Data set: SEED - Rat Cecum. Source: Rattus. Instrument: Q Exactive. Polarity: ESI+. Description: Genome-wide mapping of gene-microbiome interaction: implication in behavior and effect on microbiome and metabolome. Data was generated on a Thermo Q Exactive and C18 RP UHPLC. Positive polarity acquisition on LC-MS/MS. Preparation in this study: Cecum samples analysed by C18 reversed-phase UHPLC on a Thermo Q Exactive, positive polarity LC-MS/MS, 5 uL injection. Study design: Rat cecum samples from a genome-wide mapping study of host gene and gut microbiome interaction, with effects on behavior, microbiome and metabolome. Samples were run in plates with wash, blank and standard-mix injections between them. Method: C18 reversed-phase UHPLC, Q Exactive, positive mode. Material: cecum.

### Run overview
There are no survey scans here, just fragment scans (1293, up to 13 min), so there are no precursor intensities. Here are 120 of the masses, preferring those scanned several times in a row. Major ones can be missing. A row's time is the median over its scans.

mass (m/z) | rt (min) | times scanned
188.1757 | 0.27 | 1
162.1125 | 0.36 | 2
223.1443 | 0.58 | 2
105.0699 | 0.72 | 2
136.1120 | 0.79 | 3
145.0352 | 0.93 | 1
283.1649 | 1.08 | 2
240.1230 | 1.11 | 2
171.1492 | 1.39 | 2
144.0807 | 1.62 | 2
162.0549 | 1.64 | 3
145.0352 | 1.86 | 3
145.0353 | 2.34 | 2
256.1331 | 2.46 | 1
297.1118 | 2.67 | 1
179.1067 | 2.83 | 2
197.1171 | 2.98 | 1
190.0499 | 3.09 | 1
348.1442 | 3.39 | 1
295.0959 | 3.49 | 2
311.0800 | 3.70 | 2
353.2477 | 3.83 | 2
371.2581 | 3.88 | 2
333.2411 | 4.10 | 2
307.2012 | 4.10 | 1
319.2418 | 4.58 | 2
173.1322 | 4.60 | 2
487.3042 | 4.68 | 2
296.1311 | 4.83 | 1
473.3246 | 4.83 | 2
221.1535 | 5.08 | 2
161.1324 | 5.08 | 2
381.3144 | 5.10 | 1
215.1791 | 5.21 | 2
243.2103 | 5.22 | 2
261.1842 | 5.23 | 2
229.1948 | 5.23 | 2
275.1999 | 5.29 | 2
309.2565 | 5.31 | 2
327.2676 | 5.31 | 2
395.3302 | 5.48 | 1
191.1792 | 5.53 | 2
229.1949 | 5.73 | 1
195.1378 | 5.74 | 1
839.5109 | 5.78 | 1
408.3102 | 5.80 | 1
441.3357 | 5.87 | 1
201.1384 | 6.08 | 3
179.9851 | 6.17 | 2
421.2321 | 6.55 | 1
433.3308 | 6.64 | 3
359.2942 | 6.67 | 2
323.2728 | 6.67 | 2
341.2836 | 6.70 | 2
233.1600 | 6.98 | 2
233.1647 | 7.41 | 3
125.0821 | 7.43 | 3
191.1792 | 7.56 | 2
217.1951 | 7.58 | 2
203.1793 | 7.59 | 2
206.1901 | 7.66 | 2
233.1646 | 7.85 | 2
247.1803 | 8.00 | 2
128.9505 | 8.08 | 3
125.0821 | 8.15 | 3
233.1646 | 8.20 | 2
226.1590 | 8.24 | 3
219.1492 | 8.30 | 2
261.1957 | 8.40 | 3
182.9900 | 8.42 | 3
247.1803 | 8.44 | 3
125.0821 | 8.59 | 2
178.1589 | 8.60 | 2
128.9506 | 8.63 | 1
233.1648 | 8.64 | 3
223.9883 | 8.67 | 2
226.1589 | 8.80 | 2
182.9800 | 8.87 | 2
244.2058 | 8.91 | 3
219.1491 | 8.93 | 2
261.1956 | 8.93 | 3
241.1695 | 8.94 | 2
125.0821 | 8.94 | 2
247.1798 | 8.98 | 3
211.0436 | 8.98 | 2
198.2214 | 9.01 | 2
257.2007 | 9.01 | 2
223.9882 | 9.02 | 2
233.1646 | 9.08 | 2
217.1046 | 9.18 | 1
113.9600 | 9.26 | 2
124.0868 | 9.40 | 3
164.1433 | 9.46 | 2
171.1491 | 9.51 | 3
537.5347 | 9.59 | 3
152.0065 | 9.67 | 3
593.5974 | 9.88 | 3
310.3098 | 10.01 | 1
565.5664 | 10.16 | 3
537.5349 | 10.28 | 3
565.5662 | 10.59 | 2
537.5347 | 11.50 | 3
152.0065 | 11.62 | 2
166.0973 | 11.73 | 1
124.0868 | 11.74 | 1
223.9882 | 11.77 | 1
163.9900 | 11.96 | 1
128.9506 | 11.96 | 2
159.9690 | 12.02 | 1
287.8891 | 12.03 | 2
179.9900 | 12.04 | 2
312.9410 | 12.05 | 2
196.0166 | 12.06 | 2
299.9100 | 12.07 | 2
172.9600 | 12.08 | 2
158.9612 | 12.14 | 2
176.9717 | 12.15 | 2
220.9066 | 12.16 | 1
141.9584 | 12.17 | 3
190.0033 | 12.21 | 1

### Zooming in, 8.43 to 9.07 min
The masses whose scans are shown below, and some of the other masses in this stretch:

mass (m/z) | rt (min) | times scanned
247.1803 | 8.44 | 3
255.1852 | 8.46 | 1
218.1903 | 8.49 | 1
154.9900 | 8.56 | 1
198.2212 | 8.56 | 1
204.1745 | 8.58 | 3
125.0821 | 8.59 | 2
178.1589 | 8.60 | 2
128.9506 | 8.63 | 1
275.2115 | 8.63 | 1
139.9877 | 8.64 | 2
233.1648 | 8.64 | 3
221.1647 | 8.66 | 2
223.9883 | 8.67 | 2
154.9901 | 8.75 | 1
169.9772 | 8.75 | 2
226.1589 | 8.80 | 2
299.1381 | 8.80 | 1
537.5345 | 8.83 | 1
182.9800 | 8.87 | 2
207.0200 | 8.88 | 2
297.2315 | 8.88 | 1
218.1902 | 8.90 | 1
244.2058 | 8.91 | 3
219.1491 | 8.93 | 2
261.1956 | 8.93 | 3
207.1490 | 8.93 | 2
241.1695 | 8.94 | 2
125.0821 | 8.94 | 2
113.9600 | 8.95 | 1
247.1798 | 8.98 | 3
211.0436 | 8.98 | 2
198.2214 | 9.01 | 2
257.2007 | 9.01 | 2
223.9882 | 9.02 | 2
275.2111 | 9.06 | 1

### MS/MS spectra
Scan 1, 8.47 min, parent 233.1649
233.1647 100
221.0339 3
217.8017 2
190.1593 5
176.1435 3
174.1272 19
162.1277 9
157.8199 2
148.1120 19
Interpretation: Ion C14H21N2O+, likely [M+H]+ of C14H20N2O; structure open. Estimated probability 0.80.
Annotated peaks: 148.1120: C10H14N+ (loss of C4H7NO); 162.1277: C11H16N+ (loss of C3H5NO); 174.1272: C12H16N+ (loss of C2H5NO); 176.1435: C12H18N+ (loss of C2H3NO); 190.1593: C13H20N+ (loss of HNCO); 233.1647: precursor

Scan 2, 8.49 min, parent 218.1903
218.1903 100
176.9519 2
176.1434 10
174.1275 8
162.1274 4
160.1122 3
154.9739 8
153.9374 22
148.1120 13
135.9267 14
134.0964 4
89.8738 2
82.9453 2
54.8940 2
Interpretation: Ion formula probably C15H24N+.

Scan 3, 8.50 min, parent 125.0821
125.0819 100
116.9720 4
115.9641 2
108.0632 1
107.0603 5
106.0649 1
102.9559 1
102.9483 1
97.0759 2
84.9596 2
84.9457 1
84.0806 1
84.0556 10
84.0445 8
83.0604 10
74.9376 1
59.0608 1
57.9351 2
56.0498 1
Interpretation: Ion formula probably C5H9N4+.

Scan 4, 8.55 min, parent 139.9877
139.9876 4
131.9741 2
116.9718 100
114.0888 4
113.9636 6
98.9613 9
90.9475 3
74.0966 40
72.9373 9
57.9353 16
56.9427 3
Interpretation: Likely inorganic or metal-containing ion. Estimated probability 0.80.

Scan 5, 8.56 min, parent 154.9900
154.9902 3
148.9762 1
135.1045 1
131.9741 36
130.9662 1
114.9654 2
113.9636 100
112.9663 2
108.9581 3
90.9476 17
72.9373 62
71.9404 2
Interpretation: Likely inorganic or metal-containing ion. Estimated probability 0.80.

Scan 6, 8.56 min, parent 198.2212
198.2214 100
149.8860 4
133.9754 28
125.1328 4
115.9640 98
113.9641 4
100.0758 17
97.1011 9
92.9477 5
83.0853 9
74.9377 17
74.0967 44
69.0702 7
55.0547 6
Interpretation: Ion C13H28N+, likely [M+H]+ of C13H27N; structure open.

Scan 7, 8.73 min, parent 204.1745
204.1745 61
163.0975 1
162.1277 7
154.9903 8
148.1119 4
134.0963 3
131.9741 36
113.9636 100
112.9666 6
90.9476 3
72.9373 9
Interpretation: Ion formula probably C14H22N+. The call may need more than this one scan. Some main peaks are unassigned, so the spectrum may be mixed.

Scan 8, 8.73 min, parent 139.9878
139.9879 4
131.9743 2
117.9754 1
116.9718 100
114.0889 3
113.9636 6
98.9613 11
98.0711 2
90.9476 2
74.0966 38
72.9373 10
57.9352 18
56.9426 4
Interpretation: Probably not a sample metabolite as such: nickel adduct ion, NiC4H6N2+. Estimated probability 0.60.

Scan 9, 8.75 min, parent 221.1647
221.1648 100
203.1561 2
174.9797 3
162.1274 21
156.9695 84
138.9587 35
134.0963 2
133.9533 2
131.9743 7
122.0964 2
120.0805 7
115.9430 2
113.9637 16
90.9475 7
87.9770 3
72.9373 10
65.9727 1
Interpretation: Likely inorganic or metal-containing ion. Estimated probability 0.80.

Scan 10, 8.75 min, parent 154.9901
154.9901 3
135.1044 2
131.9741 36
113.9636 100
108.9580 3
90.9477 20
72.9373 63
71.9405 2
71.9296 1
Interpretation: Likely inorganic or metal-containing ion. Estimated probability 0.80.

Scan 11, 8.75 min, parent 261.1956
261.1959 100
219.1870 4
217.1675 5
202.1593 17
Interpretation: Ion C16H25N2O+, likely [M+H]+ of C16H24N2O; structure open. Estimated probability 0.89.
Annotated peaks: 202.1593: C14H20N+ (loss of C2H5NO); 261.1959: precursor

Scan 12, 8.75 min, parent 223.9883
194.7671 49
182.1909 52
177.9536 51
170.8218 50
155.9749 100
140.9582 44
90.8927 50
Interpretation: Likely inorganic or metal-containing ion. Estimated probability 0.65.

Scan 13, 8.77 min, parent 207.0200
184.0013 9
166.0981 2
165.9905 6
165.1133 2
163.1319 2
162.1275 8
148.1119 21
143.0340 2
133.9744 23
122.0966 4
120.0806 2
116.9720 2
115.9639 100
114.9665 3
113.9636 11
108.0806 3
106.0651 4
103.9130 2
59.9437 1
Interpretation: Likely inorganic or metal-containing ion. A better scan would help confirm this. Estimated probability 0.78.

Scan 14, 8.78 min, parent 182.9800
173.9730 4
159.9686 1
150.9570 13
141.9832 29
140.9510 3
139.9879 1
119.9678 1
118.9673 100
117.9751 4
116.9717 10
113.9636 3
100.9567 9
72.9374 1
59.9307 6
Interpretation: Likely inorganic or metal-containing ion. Estimated probability 0.80.

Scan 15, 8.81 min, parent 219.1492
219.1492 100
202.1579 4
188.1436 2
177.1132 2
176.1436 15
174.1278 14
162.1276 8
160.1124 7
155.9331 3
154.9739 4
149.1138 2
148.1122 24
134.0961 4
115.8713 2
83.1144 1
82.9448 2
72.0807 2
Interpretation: Ion C13H19N2O+, likely [M+H]+ of C13H18N2O; structure open. Estimated probability 0.85.
Annotated peaks: 72.0807: C4H10N+; 134.0961: C9H12N+ (loss of C4H7NO); 148.1122: C10H14N+ (loss of C3H5NO); 160.1124: C11H14N+ (loss of C2H5NO); 162.1276: C11H16N+ (loss of C2H3NO); 174.1278: C12H16N+ (loss of CH3NO); 176.1436: C12H18N+ (loss of HNCO); 219.1492: precursor

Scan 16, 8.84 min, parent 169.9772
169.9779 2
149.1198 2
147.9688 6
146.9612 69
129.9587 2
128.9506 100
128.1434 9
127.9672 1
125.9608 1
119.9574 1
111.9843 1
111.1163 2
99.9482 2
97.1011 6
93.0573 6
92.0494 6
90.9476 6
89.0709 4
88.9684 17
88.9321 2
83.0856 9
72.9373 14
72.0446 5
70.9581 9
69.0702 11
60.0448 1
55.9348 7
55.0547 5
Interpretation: Likely inorganic or metal-containing ion. Estimated probability 0.80.

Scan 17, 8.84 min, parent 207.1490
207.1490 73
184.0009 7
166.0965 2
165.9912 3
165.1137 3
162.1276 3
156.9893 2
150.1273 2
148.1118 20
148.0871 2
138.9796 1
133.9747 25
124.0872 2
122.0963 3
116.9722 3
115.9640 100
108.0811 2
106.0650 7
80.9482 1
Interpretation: Fragments with one fitting formula: 148.1118 C10H14N+, 106.0650 C7H8N+.

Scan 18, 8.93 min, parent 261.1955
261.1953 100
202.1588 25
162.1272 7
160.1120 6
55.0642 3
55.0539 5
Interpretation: Ion C16H25N2O+, likely [M+H]+ of C16H24N2O; structure open. Estimated probability 0.74.
Ranked candidates for C16H24N2O [M+H]+: 12% CC1CC2CC3=C(CCC(=O)N3)C3(C1)NCCCC23; 8% CC(=NO)C(C)(C)N1CCC(c2ccccc2)CC1; 3% CNC1C(=O)N(C(C)C)CC(C)(C)c2ccccc21; 77% something else
Annotated peaks: 55.0539: C4H7+; 160.1120: C11H14N+; 162.1272: C11H16N+ (loss of C5H9NO); 202.1588: C14H20N+ (loss of C2H5NO); 261.1953: precursor

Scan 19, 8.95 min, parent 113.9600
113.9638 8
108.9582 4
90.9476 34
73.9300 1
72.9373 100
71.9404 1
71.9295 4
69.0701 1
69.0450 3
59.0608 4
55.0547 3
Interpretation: Likely inorganic or metal-containing ion. Estimated probability 0.80.

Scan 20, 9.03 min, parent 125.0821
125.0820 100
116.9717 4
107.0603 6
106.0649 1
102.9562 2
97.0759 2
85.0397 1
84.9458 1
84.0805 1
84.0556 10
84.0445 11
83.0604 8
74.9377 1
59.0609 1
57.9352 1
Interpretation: Ion formula probably C5H9N4+.

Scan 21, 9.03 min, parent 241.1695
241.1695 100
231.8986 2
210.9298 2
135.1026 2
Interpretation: Ion formula probably C16H21N2+.

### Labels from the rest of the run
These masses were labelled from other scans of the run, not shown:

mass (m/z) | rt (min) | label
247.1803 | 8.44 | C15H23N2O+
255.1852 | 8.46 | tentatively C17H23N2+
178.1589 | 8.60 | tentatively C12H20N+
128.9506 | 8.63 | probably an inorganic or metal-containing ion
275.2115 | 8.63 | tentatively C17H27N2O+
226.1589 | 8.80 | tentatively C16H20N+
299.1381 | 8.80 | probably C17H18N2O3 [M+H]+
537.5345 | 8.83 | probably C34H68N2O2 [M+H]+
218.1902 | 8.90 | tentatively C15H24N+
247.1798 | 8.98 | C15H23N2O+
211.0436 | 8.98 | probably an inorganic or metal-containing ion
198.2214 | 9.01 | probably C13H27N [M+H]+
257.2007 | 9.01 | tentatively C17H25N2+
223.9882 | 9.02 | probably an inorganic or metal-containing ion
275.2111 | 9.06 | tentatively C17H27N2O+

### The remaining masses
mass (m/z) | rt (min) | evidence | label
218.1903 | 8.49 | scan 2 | tentatively C15H24N+
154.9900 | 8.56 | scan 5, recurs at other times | probably an inorganic or metal-containing ion (perhaps background, or a peak's tail)
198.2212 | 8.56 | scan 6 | probably C13H27N [M+H]+
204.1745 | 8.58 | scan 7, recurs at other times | tentatively C14H22N+ (the spectrum may be mixed) (perhaps background, or a peak's tail)
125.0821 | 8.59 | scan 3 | tentatively C5H9N4+
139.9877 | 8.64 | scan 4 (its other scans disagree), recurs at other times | probably an inorganic or metal-containing ion (perhaps background, or a peak's tail)
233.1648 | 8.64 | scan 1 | probably C14H20N2O [M+H]+
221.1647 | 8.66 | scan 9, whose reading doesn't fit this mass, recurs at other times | unassigned (perhaps background, or a peak's tail)
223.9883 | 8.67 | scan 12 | probably an inorganic or metal-containing ion
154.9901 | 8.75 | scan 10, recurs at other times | probably an inorganic or metal-containing ion (perhaps background, or a peak's tail)
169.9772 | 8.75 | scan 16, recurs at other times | probably an inorganic or metal-containing ion (perhaps background, or a peak's tail)
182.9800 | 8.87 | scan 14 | probably an inorganic or metal-containing ion
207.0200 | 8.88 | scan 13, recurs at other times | probably an inorganic or metal-containing ion (perhaps background, or a peak's tail)
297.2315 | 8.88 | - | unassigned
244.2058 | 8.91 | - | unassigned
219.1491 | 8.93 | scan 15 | probably C13H18N2O [M+H]+
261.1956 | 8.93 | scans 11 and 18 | probably C16H24N2O [M+H]+
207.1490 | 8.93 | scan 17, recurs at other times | unassigned (perhaps background, or a peak's tail)
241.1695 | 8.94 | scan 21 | tentatively C16H21N2+
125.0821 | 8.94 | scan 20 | tentatively C5H9N4+
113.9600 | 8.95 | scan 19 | probably an inorganic or metal-containing ion